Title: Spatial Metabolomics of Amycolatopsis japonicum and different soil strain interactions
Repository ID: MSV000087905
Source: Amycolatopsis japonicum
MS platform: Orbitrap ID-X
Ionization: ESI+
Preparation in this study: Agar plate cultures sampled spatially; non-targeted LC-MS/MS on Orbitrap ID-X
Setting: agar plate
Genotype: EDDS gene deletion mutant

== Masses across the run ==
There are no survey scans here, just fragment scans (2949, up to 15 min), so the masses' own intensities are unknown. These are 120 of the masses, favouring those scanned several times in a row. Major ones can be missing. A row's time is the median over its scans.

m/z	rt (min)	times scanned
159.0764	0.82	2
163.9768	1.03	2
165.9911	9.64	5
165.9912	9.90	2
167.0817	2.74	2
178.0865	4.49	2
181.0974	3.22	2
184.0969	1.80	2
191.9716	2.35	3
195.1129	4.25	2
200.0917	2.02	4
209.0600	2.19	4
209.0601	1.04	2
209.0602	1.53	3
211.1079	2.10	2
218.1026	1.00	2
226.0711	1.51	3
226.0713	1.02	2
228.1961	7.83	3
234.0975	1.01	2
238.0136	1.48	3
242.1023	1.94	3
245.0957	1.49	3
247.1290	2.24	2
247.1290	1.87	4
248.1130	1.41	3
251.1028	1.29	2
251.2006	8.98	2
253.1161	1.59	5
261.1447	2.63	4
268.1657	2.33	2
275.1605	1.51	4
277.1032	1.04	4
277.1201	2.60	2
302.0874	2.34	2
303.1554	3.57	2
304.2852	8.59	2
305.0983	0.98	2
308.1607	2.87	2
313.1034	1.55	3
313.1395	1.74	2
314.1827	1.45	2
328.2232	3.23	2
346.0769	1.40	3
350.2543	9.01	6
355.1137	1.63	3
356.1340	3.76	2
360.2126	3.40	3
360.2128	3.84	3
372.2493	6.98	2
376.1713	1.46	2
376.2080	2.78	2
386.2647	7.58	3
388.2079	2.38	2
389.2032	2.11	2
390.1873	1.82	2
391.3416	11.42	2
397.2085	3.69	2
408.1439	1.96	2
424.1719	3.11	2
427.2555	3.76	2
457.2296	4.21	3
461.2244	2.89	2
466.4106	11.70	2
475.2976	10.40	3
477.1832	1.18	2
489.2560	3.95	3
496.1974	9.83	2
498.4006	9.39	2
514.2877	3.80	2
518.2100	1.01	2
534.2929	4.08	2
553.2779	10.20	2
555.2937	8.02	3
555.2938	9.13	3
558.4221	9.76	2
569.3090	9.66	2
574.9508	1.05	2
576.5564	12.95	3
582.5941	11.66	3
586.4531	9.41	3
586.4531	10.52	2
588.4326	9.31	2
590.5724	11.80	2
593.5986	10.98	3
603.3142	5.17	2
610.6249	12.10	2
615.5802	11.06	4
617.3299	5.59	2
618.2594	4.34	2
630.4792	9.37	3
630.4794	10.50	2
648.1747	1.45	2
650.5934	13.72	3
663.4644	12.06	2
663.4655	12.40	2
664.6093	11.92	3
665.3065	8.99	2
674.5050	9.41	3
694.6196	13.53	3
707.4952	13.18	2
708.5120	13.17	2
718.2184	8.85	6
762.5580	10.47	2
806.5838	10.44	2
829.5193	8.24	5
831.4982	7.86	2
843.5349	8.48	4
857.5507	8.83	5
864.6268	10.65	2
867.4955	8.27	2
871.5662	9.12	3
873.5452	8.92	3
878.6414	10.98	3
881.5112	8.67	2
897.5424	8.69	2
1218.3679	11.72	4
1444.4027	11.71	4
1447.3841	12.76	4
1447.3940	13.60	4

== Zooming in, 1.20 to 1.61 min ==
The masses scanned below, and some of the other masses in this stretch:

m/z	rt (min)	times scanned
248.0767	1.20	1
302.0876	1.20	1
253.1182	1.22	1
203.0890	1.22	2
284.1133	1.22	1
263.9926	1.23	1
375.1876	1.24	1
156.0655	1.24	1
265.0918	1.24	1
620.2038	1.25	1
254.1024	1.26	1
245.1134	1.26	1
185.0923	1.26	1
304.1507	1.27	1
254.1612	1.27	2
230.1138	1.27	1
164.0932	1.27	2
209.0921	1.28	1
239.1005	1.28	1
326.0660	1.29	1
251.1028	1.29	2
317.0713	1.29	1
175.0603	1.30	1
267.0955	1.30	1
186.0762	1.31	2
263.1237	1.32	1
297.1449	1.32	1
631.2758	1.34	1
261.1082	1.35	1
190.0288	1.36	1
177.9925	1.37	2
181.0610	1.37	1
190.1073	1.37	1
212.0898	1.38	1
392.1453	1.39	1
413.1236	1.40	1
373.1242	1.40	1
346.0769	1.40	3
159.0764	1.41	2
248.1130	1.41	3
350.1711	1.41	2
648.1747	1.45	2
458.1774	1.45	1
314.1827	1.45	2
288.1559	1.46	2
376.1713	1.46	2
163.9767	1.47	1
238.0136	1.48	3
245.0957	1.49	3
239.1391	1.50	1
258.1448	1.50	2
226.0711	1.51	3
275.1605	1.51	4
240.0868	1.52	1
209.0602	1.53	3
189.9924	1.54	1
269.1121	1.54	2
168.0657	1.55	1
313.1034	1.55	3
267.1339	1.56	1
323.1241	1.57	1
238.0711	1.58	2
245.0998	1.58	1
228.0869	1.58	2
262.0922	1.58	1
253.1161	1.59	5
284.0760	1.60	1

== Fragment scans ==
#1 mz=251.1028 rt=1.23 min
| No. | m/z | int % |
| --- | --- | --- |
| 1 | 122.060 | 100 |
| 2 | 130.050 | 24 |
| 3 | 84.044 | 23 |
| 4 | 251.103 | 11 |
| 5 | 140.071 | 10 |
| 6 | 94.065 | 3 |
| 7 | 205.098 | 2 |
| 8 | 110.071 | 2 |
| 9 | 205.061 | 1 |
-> The ion is C12H15N2O4+. Confidence 1.00. Class: Carboxylic acids and derivatives.
Peak formulas, by exact mass:
- 84.044 C4H6NO+
- 122.060 C7H8NO+
- 130.050 C5H8NO3+
- 140.071 C7H10NO2+
- 251.103 C12H15N2O4+ (precursor)

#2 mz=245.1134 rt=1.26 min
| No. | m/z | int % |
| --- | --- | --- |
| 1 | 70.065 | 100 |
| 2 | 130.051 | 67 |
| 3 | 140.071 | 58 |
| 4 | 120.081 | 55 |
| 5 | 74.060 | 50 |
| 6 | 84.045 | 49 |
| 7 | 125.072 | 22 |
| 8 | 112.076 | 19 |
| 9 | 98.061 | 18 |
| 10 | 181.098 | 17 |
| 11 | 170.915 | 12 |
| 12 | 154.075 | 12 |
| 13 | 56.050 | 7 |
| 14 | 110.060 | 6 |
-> The ion is C10H17N2O5+. Another ion of the same compound would help confirm this. Confidence 0.97.
Peak formulas, by exact mass:
- 56.050 C3H6N+
- 70.065 C4H8N+
- 74.060 C3H8NO+
- 84.045 C4H6NO+
- 98.061 C5H8NO+
- 110.060 C6H8NO+
- 112.076 C6H10NO+
- 120.081 C8H10N+
- 125.072 C6H9N2O+
- 130.051 C5H8NO3+

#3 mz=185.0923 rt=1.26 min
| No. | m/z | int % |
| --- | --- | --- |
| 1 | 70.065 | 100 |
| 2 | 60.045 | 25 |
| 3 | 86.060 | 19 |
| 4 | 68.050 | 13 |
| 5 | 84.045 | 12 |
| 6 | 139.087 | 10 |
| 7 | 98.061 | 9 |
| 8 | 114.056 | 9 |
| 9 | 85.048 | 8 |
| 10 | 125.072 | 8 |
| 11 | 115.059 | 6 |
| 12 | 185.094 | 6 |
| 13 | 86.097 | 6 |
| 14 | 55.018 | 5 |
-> The ion is C8H13N2O3+. Confidence 1.00. Class: Carboxylic acids and derivatives.
Candidates for C8H12N2O3 [M+H]+, with the chance of each:
- S,R,R-cyclo(Ala, OHPro), CC1N=C(O)C2CC(O)CN2C1=O 22%
- O=C1NC(CO)C(=O)N2CCCC12 4%
- not listed 74%
Peak formulas, by exact mass:
- 55.018 C3H3O+
- 60.045 C2H6NO+
- 68.050 C4H6N+
- 70.065 C4H8N+
- 84.045 C4H6NO+
- 86.060 C4H8NO+
- 86.097 C5H12N+
- 98.061 C5H8NO+
- 114.056 C5H8NO2+
- 125.072 C6H9N2O+
- 185.094 C8H13N2O3+ (precursor)

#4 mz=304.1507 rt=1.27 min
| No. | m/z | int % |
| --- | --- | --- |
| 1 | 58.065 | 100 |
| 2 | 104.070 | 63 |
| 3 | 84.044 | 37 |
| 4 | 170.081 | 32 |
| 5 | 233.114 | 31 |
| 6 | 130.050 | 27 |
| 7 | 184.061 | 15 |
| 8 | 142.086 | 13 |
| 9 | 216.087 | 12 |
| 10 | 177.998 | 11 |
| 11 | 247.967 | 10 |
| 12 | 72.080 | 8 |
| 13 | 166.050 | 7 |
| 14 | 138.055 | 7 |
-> Likely formula C12H21N3O6 ([M+H]+, ion C12H22N3O6+). Confidence 1.00. Class: Carboxylic acids and derivatives.
Candidates for C12H21N3O6 [M+H]+, with the chance of each:
- CCC(NC(=O)CCC(NC(=O)C(C)N)C(=O)O)C(=O)O (in silico) 18%
- not listed 82%
Peak formulas, by exact mass:
- 58.065 C3H8N+
- 72.080 C4H10N+
- 84.044 C4H6NO+
- 104.070 C4H10NO2+
- 130.050 C5H8NO3+
- 138.055 C7H8NO2+
- 142.086 C7H12NO2+
- 166.050 C8H8NO3+
- 170.081 C8H12NO3+
- 184.061 C8H10NO4+
- 216.087 C9H14NO5+
- 233.114 C9H17N2O5+

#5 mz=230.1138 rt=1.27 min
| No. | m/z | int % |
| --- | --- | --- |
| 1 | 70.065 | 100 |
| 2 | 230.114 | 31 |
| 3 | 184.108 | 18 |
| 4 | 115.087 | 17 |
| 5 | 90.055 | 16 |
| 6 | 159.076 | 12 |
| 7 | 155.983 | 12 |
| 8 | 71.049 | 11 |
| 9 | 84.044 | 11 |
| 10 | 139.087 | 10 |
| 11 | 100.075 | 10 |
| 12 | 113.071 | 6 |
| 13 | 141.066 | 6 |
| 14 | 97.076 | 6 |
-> The ion is C9H16N3O4+. Confidence 0.99. Class: Carboxylic acids and derivatives.
Peak formulas, by exact mass:
- 70.065 C4H8N+
- 71.049 C4H7O+
- 84.044 C4H6NO+
- 90.055 C3H8NO2+
- 97.076 C5H9N2+
- 100.075 C5H10NO+
- 113.071 C5H9N2O+
- 115.087 C5H11N2O+
- 139.087 C7H11N2O+
- 141.066 C6H9N2O2+
- 159.076 C6H11N2O3+
- 184.108 C8H14N3O2+
- 230.114 C9H16N3O4+ (precursor)

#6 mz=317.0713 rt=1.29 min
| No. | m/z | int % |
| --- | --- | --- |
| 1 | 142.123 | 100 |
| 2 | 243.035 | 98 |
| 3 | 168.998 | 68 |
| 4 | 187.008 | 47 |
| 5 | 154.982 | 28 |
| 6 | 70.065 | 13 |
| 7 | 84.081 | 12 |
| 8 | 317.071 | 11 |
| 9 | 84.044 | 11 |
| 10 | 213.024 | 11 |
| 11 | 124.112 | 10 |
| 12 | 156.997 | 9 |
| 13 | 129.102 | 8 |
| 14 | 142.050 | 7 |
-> By mass alone: 84.081 C5H10N+, 84.044 C4H6NO+, 70.065 C4H8N+. No formula scored well. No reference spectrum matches.

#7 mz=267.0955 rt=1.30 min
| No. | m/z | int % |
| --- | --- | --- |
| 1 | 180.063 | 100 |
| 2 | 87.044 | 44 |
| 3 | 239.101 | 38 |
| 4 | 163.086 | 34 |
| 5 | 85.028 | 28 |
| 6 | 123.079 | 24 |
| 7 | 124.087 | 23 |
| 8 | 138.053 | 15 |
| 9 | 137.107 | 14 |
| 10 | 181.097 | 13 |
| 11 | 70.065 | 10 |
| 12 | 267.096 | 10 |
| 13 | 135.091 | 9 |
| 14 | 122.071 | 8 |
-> The ion is C10H16N2NaO5+. Another ion of the same compound would help confirm this. Confidence 0.91.
Peak formulas, by exact mass:
- 70.065 C4H8N+
- 85.028 C4H5O2+
- 87.044 C4H7O2+
- 135.091 C8H11N2+
- 137.107 C8H13N2+
- 138.053 C5H9NNaO2+
- 163.086 C9H11N2O+
- 180.063 C7H11NNaO3+
- 181.097 C9H13N2O2+
- 239.101 C9H16N2NaO4+
- 267.096 C10H16N2NaO5+ (precursor)

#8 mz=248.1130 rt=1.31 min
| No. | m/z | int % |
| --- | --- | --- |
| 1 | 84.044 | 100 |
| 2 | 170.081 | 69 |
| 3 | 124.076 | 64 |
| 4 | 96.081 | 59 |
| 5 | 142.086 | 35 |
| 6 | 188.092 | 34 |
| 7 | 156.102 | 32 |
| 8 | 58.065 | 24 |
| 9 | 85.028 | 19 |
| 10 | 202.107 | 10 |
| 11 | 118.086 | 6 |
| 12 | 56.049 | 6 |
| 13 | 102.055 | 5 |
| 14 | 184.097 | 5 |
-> Likely formula C10H17NO6 ([M+H]+, ion C10H18NO6+). Confidence 1.00. Class: Carboxylic acids and derivatives.
Candidates for C10H17NO6 [M+H]+, with the chance of each:
- CCC(NC(CCC(=O)O)C(=O)O)C(=O)OC (in silico) 19%
- not listed 81%
Peak formulas, by exact mass:
- 56.049 C3H6N+
- 58.065 C3H8N+
- 84.044 C4H6NO+
- 85.028 C4H5O2+
- 96.081 C6H10N+
- 102.055 C4H8NO2+
- 118.086 C5H12NO2+
- 124.076 C7H10NO+
- 142.086 C7H12NO2+
- 156.102 C8H14NO2+
- 170.081 C8H12NO3+
- 184.097 C9H14NO3+
- 188.092 C8H14NO4+
- 202.107 C9H16NO4+

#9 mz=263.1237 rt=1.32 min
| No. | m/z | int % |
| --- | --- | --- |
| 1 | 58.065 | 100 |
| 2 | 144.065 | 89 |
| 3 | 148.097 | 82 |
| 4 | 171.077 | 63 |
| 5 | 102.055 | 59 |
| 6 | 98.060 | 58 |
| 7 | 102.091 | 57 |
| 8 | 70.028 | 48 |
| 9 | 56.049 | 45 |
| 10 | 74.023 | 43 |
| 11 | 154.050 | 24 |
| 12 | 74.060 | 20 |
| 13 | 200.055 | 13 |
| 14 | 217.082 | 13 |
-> Likely formula C10H18N2O6 ([M+H]+, ion C10H19N2O6+). Confidence 1.00. Class: Peptidomimetics.
Peak formulas, by exact mass:
- 56.049 C3H6N+
- 58.065 C3H8N+
- 70.028 C3H4NO+
- 74.023 C2H4NO2+
- 74.060 C3H8NO+
- 98.060 C5H8NO+
- 102.055 C4H8NO2+
- 102.091 C5H12NO+
- 144.065 C6H10NO3+
- 148.097 C6H14NO3+
- 154.050 C7H8NO3+
- 171.077 C7H11N2O3+
- 200.055 C8H10NO5+
- 217.082 C8H13N2O5+

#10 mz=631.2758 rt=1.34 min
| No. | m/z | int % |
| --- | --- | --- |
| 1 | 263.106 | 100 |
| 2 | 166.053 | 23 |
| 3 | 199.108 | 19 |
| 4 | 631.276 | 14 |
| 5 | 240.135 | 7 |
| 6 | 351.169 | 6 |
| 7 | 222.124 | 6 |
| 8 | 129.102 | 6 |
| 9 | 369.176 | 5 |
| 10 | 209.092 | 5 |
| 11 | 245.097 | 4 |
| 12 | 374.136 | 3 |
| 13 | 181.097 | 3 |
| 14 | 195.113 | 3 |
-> Likely formula C26H42N6O10S ([M+H]+, ion C26H43N6O10S+). Confidence 0.91. Class: Polypeptides.
Candidates for C26H42N6O10S [M+H]+, with the chance of each:
- CS(=O)CCC(NC(=O)C1CCCN1C(=O)C(CCC(=O)O)NC(=O)C(CCCCN)NC(=O)C1CCC(=O)N1)C(=O)O (in silico) 23%
- not listed 77%
Peak formulas, by exact mass:
- 129.102 C6H13N2O+
- 166.053 C5H12NO3S+
- 199.108 C9H15N2O3+
- 209.092 C10H13N2O3+
- 222.124 C11H16N3O2+
- 240.135 C11H18N3O3+
- 351.169 C13H27N4O5S+
- 631.276 C26H43N6O10S+ (precursor)

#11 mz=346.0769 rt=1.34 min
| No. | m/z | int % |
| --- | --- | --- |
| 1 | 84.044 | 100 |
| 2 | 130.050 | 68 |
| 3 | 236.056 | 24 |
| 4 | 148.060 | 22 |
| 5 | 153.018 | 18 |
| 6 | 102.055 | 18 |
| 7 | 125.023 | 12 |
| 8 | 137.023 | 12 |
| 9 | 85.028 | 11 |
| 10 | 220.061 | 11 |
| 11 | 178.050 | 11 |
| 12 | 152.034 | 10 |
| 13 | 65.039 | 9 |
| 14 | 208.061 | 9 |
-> Ion formula probably C13H16NO10+. Confidence 0.89. Class: Carboxylic acids and derivatives.
Peak formulas, by exact mass:
- 65.039 C5H5+
- 84.044 C4H6NO+
- 85.028 C4H5O2+
- 102.055 C4H8NO2+
- 125.023 C6H5O3+
- 130.050 C5H8NO3+
- 137.023 C7H5O3+
- 148.060 C5H10NO4+
- 152.034 C7H6NO3+
- 153.018 C7H5O4+
- 178.050 C9H8NO3+
- 220.061 C11H10NO4+
- 236.056 C11H10NO5+

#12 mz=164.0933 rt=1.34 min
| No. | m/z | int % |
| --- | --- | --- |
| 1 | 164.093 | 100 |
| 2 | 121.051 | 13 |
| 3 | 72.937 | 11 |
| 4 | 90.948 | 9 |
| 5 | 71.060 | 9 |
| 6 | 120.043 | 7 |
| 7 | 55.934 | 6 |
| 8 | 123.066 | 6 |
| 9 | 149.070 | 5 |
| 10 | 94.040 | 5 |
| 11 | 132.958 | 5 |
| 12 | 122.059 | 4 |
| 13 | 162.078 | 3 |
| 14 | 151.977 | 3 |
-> The ion is C7H10N5+. Confidence 1.00.
Peak formulas, by exact mass:
- 71.060 C3H7N2+
- 94.040 C4H4N3+
- 120.043 C5H4N4+•
- 121.051 C5H5N4+
- 122.059 C5H6N4+•
- 123.066 C5H7N4+
- 149.070 C6H7N5+•
- 164.093 C7H10N5+ (precursor)

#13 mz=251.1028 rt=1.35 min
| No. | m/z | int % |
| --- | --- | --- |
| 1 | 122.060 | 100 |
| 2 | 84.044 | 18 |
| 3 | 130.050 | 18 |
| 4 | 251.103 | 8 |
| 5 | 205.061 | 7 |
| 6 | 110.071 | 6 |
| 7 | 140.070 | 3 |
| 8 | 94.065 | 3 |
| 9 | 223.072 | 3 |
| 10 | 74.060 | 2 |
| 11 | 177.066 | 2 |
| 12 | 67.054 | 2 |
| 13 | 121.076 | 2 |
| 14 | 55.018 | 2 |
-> The ion is C12H15N2O4+. Confidence 1.00. Class: Carboxylic acids and derivatives.
Peak formulas, by exact mass:
- 84.044 C4H6NO+
- 122.060 C7H8NO+
- 130.050 C5H8NO3+
- 205.061 C10H9N2O3+
- 251.103 C12H15N2O4+ (precursor)

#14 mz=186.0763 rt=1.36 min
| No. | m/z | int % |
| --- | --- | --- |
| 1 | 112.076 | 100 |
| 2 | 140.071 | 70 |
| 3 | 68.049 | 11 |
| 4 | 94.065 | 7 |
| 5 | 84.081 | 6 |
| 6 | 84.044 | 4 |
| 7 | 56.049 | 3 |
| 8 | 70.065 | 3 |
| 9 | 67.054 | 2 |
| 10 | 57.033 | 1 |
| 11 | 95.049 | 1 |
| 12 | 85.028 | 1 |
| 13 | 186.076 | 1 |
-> Likely formula C8H11NO4 ([M+H]+, ion C8H12NO4+). Confidence 0.89.
Candidates for C8H11NO4 [M+H]+, with the chance of each:
- CC(=O)CN1C(=O)CCC1C(=O)O (in silico) 9%
- 1-(2-oxopropanoyl)pyrrolidine-2-carboxylic acid, CC(=O)C(=O)N1CCCC1C(=O)O 5%
- not listed 86%
Peak formulas, by exact mass:
- 68.049 C4H6N+
- 84.044 C4H6NO+
- 84.081 C5H10N+
- 94.065 C6H8N+
- 112.076 C6H10NO+
- 140.071 C7H10NO2+
- 186.076 C8H12NO4+ (precursor)

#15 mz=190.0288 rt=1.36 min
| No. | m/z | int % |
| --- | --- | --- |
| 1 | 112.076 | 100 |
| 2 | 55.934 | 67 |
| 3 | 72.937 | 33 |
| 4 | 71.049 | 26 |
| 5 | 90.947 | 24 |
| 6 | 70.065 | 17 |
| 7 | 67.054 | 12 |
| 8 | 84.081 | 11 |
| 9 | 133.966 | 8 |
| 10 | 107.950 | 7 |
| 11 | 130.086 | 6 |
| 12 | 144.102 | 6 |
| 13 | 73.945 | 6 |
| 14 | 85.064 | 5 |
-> Reads as iron adduct ion (FeC6H14O3+). Confidence 0.96.

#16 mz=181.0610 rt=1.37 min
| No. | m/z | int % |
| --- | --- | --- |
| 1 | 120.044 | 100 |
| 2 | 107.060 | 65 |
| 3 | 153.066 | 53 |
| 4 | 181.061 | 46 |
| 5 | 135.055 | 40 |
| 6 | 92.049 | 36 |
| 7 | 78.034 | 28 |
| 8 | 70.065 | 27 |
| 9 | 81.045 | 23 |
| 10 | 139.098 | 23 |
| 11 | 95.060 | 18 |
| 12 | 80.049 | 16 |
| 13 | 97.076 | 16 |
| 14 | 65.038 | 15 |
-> The ion is C8H9N2O3+. Possibly formed in the source. Confidence 0.98.
Peak formulas, by exact mass:
- 65.038 C5H5+
- 78.034 C5H4N+
- 80.049 C5H6N+
- 81.045 C4H5N2+
- 92.049 C6H6N+
- 95.060 C5H7N2+
- 97.076 C5H9N2+
- 107.060 C6H7N2+
- 120.044 C7H6NO+
- 135.055 C7H7N2O+
- 153.066 C7H9N2O2+
- 181.061 C8H9N2O3+ (precursor)

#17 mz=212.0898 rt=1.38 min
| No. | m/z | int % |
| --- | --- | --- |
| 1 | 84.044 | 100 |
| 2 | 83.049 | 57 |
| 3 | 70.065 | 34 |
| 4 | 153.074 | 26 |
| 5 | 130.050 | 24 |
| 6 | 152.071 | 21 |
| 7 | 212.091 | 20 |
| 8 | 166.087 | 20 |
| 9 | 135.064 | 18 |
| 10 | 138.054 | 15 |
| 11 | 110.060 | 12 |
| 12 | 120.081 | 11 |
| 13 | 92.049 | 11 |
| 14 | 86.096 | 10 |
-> Likely formula C8H15NO4 ([M+Na]+, ion C8H15NNaO4+). Another ion of the same compound would help confirm this. Confidence 0.91.
Peak formulas, by exact mass:
- 70.065 C4H8N+
- 83.049 C5H7O+
- 84.044 C4H6NO+
- 86.096 C5H12N+
- 92.049 C6H6N+
- 110.060 C6H8NO+
- 120.081 C8H10N+
- 130.050 C5H8NO3+
- 138.054 C7H8NO2+
- 152.071 C8H10NO2+
- 212.091 C8H15NNaO4+ (precursor)

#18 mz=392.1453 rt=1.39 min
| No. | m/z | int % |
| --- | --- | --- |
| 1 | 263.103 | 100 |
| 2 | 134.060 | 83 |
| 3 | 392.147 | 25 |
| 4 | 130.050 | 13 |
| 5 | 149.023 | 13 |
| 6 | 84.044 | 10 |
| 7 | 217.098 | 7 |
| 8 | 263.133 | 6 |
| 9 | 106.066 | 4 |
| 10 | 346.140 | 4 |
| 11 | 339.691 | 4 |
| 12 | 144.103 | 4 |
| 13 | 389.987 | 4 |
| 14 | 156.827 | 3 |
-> Level 4: C18H21N3O7 | [M+H]+.
Peak formulas, by exact mass:
- 84.044 C4H6NO+
- 106.066 C7H8N+
- 130.050 C5H8NO3+
- 134.060 C8H8NO+
- 149.023 C8H5O3+
- 217.098 C12H13N2O2+
- 263.103 C13H15N2O4+
- 392.147 C18H22N3O7+ (precursor)

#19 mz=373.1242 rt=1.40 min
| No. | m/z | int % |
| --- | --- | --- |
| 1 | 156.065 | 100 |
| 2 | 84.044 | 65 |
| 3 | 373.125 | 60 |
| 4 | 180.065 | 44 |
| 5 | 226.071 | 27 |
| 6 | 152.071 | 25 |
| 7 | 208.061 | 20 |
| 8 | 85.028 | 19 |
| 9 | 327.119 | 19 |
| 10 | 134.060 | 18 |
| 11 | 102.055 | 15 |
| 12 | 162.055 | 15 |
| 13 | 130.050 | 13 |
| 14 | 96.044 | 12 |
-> Likely formula C15H20N2O9 ([M+H]+, ion C15H21N2O9+). Confidence 0.76.
Peak formulas, by exact mass:
- 84.044 C4H6NO+
- 85.028 C4H5O2+
- 96.044 C5H6NO+
- 102.055 C4H8NO2+
- 130.050 C5H8NO3+
- 134.060 C8H8NO+
- 152.071 C8H10NO2+
- 156.065 C7H10NO3+
- 162.055 C9H8NO2+
- 180.065 C9H10NO3+
- 208.061 C10H10NO4+
- 226.071 C10H12NO5+
- 327.119 C14H19N2O7+
- 373.125 C15H21N2O9+ (precursor)

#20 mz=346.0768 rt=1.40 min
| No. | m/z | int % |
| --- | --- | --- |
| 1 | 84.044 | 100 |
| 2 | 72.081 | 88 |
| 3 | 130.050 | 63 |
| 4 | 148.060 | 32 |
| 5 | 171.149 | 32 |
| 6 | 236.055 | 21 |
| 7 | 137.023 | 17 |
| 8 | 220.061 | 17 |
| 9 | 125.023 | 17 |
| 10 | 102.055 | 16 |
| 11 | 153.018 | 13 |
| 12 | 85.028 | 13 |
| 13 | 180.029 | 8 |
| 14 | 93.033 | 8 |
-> Likely formula C13H15NO10 ([M+H]+, ion C13H16NO10+). Confidence 0.85. Class: Carboxylic acids and derivatives.
Peak formulas, by exact mass:
- 72.081 C4H10N+
- 84.044 C4H6NO+
- 85.028 C4H5O2+
- 93.033 C6H5O+
- 102.055 C4H8NO2+
- 125.023 C6H5O3+
- 130.050 C5H8NO3+
- 137.023 C7H5O3+
- 148.060 C5H10NO4+
- 153.018 C7H5O4+
- 180.029 C8H6NO4+
- 220.061 C11H10NO4+
- 236.055 C11H10NO5+

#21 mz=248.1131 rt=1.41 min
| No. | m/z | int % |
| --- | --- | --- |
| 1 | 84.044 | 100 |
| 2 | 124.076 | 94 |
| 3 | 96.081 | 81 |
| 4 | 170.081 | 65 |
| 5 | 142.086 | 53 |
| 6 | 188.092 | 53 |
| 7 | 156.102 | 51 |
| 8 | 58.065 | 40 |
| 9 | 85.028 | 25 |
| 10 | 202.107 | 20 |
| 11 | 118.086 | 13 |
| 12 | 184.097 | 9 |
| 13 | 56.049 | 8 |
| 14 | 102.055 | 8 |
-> Likely formula C10H17NO6 ([M+H]+, ion C10H18NO6+). Confidence 1.00. Class: Carboxylic acids and derivatives.
Candidates for C10H17NO6 [M+H]+, with the chance of each:
- CCC(NC(CCC(=O)O)C(=O)O)C(=O)OC (in silico) 19%
- not listed 81%
Peak formulas, by exact mass:
- 56.049 C3H6N+
- 58.065 C3H8N+
- 84.044 C4H6NO+
- 85.028 C4H5O2+
- 96.081 C6H10N+
- 102.055 C4H8NO2+
- 118.086 C5H12NO2+
- 124.076 C7H10NO+
- 142.086 C7H12NO2+
- 156.102 C8H14NO2+
- 170.081 C8H12NO3+
- 184.097 C9H14NO3+
- 188.092 C8H14NO4+
- 202.107 C9H16NO4+

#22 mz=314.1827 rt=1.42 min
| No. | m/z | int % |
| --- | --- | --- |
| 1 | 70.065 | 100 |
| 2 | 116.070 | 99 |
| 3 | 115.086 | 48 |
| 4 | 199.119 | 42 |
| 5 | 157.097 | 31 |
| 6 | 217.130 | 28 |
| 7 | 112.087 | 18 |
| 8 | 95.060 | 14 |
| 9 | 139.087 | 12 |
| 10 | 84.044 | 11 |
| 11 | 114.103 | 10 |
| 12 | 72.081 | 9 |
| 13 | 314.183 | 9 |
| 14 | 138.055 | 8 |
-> Likely formula C13H23N5O4 ([M+H]+, ion C13H24N5O4+). Confidence 0.98. Class: Polypeptides.
Candidates for C13H23N5O4 [M+H]+, with the chance of each:
- CC(=O)NC(CCCNC(=N)N)C(=O)N1CCCC1C(=O)O (in silico) 21%
- not listed 79%
Peak formulas, by exact mass:
- 70.065 C4H8N+
- 72.081 C4H10N+
- 84.044 C4H6NO+
- 95.060 C5H7N2+
- 112.087 C5H10N3+
- 114.103 C5H12N3+
- 115.086 C5H11N2O+
- 116.070 C5H10NO2+
- 138.055 C7H8NO2+
- 139.087 C7H11N2O+
- 157.097 C7H13N2O2+
- 199.119 C8H15N4O2+
- 217.130 C8H17N4O3+
- 314.183 C13H24N5O4+ (precursor)

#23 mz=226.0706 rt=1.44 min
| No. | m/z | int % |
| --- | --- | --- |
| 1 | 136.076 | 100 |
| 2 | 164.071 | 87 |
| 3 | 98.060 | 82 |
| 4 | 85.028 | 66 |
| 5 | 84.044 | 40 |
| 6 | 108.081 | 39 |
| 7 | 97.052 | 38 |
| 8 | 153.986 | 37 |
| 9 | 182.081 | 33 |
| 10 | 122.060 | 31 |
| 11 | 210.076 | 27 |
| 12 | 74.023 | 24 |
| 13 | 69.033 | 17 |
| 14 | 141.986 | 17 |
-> Ion formula probably C10H12NO5+. Confidence 0.81.
Peak formulas, by exact mass:
- 69.033 C4H5O+
- 74.023 C2H4NO2+
- 84.044 C4H6NO+
- 85.028 C4H5O2+
- 98.060 C5H8NO+
- 108.081 C7H10N+
- 122.060 C7H8NO+
- 136.076 C8H10NO+
- 164.071 C9H10NO2+
- 182.081 C9H12NO3+

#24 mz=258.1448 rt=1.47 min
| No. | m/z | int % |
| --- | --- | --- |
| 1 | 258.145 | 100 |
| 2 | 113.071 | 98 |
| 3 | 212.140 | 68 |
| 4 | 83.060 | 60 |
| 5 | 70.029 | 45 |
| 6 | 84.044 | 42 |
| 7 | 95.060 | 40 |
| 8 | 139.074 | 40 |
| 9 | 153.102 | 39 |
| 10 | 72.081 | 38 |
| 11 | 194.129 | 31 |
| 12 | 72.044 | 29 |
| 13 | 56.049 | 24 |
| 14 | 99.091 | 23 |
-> The ion is C11H20N3O4+. Confidence 0.96. Class: Carboxylic acids and derivatives.
Peak formulas, by exact mass:
- 56.049 C3H6N+
- 70.029 C3H4NO+
- 72.044 C3H6NO+
- 72.081 C4H10N+
- 83.060 C4H7N2+
- 84.044 C4H6NO+
- 95.060 C5H7N2+
- 99.091 C5H11N2+
- 113.071 C5H9N2O+
- 139.074 C6H9N3O+•
- 153.102 C8H13N2O+
- 194.129 C10H16N3O+
- 212.140 C10H18N3O2+
- 258.145 C11H20N3O4+ (precursor)

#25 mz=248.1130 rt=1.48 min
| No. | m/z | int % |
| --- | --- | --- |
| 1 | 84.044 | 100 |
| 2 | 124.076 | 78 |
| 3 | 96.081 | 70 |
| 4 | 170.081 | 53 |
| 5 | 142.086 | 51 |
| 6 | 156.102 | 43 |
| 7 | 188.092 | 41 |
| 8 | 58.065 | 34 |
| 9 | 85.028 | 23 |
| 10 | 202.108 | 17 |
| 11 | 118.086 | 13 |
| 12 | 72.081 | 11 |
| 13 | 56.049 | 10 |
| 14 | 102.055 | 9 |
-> Likely formula C10H17NO6 ([M+H]+, ion C10H18NO6+). Confidence 1.00. Class: Carboxylic acids and derivatives.
Candidates for C10H17NO6 [M+H]+, with the chance of each:
- CCC(NC(CCC(=O)O)C(=O)O)C(=O)OC (in silico) 19%
- not listed 81%
Peak formulas, by exact mass:
- 56.049 C3H6N+
- 58.065 C3H8N+
- 72.081 C4H10N+
- 84.044 C4H6NO+
- 85.028 C4H5O2+
- 96.081 C6H10N+
- 102.055 C4H8NO2+
- 118.086 C5H12NO2+
- 124.076 C7H10NO+
- 142.086 C7H12NO2+
- 156.102 C8H14NO2+
- 170.081 C8H12NO3+
- 188.092 C8H14NO4+
- 202.108 C9H16NO4+

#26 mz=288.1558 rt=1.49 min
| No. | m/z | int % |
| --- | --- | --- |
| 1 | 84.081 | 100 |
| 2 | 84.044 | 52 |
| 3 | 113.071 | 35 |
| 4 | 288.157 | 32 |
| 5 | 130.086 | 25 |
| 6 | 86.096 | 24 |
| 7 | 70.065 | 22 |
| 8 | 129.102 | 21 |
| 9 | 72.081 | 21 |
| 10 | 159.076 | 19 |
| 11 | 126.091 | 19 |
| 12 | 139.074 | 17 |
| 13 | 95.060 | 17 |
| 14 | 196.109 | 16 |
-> Likely formula C12H21N3O5 ([M+H]+, ion C12H22N3O5+). Confidence 0.84.
Peak formulas, by exact mass:
- 70.065 C4H8N+
- 72.081 C4H10N+
- 84.044 C4H6NO+
- 84.081 C5H10N+
- 86.096 C5H12N+
- 95.060 C5H7N2+
- 113.071 C5H9N2O+
- 126.091 C7H12NO+
- 129.102 C6H13N2O+
- 130.086 C6H12NO2+
- 139.074 C6H9N3O+•
- 159.076 C6H11N2O3+
- 196.109 C11H16O3+•
- 288.157 C12H22N3O5+ (precursor)

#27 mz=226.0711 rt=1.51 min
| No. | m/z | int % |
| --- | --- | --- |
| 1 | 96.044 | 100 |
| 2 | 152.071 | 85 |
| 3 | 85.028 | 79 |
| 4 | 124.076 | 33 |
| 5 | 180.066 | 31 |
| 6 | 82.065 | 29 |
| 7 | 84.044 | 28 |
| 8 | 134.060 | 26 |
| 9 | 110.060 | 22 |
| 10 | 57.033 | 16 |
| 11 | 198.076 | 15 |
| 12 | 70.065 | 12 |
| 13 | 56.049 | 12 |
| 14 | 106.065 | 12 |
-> The ion is C10H12NO5+. Confidence 0.99.
Peak formulas, by exact mass:
- 56.049 C3H6N+
- 57.033 C3H5O+
- 70.065 C4H8N+
- 82.065 C5H8N+
- 84.044 C4H6NO+
- 85.028 C4H5O2+
- 96.044 C5H6NO+
- 106.065 C7H8N+
- 110.060 C6H8NO+
- 124.076 C7H10NO+
- 134.060 C8H8NO+
- 152.071 C8H10NO2+
- 180.066 C9H10NO3+
- 198.076 C9H12NO4+

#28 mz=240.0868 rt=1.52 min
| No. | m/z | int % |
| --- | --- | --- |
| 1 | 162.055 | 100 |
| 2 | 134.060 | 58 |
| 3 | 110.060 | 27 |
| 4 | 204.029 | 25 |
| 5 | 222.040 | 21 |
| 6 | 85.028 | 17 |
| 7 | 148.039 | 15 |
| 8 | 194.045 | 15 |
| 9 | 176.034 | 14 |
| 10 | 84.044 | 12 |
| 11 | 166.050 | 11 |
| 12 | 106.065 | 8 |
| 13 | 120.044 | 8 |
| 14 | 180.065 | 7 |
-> The ion is C11H14NO5+. Confidence 1.00.
Peak formulas, by exact mass:
- 84.044 C4H6NO+
- 85.028 C4H5O2+
- 106.065 C7H8N+
- 110.060 C6H8NO+
- 120.044 C7H6NO+
- 134.060 C8H8NO+
- 148.039 C8H6NO2+
- 162.055 C9H8NO2+
- 166.050 C8H8NO3+
- 176.034 C9H6NO3+
- 180.065 C9H10NO3+
- 194.045 C9H8NO4+

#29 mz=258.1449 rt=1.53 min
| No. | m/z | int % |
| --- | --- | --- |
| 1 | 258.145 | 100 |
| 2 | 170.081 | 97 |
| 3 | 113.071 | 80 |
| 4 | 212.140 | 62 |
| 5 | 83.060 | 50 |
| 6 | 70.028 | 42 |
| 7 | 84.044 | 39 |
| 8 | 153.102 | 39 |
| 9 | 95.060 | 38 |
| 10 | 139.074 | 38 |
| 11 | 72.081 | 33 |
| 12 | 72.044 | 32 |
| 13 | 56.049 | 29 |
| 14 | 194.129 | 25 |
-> The ion is C11H20N3O4+. Confidence 0.96. Class: Carboxylic acids and derivatives.
Peak formulas, by exact mass:
- 56.049 C3H6N+
- 70.028 C3H4NO+
- 72.044 C3H6NO+
- 72.081 C4H10N+
- 83.060 C4H7N2+
- 84.044 C4H6NO+
- 95.060 C5H7N2+
- 113.071 C5H9N2O+
- 139.074 C6H9N3O+•
- 153.102 C8H13N2O+
- 170.081 C8H12NO3+
- 194.129 C10H16N3O+
- 212.140 C10H18N3O2+
- 258.145 C11H20N3O4+ (precursor)

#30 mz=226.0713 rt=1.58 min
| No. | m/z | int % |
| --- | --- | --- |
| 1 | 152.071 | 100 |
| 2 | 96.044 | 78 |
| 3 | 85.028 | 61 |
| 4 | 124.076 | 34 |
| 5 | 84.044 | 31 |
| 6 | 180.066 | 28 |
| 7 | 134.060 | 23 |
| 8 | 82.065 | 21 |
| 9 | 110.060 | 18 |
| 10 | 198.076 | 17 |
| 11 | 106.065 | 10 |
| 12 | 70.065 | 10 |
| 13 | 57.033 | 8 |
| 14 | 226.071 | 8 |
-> The ion is C10H12NO5+. Confidence 0.99.
Peak formulas, by exact mass:
- 57.033 C3H5O+
- 70.065 C4H8N+
- 82.065 C5H8N+
- 84.044 C4H6NO+
- 85.028 C4H5O2+
- 96.044 C5H6NO+
- 106.065 C7H8N+
- 110.060 C6H8NO+
- 124.076 C7H10NO+
- 134.060 C8H8NO+
- 152.071 C8H10NO2+
- 180.066 C9H10NO3+
- 198.076 C9H12NO4+
- 226.071 C10H12NO5+ (precursor)

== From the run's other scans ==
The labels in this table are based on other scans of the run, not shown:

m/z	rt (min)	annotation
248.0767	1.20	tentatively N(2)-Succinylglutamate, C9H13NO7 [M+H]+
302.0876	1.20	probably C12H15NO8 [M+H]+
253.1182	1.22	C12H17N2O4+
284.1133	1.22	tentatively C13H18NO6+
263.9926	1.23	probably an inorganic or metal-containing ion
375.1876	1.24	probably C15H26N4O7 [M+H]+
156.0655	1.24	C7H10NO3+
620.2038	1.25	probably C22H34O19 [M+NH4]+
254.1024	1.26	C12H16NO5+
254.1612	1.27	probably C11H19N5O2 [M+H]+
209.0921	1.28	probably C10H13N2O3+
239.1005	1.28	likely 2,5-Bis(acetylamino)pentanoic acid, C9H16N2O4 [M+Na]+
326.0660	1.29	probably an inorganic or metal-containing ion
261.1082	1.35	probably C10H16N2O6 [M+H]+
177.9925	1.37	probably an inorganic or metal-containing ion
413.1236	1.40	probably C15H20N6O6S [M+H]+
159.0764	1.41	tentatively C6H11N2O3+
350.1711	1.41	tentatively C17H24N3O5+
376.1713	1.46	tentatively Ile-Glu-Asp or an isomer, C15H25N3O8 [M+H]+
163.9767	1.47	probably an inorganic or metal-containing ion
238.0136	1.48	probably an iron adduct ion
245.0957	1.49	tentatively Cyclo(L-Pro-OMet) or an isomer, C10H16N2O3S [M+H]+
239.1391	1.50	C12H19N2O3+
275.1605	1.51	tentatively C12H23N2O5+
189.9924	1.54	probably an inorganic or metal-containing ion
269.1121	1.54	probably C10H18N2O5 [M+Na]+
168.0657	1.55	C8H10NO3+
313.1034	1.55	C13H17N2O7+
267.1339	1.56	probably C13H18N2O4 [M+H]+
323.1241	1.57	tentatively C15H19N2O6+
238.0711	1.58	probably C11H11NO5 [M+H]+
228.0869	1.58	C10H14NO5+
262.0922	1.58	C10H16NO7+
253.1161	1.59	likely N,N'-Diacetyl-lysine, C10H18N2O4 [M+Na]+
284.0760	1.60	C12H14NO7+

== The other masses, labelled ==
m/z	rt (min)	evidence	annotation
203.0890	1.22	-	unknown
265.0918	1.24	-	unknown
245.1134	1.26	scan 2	probably C10H17N2O5+
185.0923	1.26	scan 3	C8H13N2O3+
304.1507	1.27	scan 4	probably C12H21N3O6 [M+H]+
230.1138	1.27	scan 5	C9H16N3O4+
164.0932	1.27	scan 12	C7H10N5+
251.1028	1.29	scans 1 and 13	C12H15N2O4+
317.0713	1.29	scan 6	unknown
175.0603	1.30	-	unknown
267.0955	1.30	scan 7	probably C10H16N2NaO5+
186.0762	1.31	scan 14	probably C8H11NO4 [M+H]+
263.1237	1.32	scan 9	probably C10H18N2O6 [M+H]+
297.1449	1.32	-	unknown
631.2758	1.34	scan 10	probably C26H42N6O10S [M+H]+
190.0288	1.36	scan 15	probably an iron adduct ion
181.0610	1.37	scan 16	C8H9N2O3+
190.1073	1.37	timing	probably [M+H]+ of the molecule that gives 212.0898 (C8H15NO4)
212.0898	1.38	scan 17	probably C8H15NO4 [M+Na]+
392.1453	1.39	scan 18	probably C18H21N3O7 [M+H]+
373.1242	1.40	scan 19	probably C15H20N2O9 [M+H]+
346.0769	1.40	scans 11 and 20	probably C13H15NO10 [M+H]+
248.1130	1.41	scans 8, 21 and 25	probably C10H17NO6 [M+H]+
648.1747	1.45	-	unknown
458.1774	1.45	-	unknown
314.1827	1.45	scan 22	probably C13H23N5O4 [M+H]+
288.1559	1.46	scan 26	probably C12H21N3O5 [M+H]+
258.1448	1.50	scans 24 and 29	C11H20N3O4+
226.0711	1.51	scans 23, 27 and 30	tentatively C10H12NO5+
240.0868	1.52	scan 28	C11H14NO5+
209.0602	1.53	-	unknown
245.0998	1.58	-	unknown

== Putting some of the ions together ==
- At 1.38 min, 2 masses probably come from one molecule, C8H15NO4: 212.0898 [M+Na]+ and 190.1073 [M+H]+.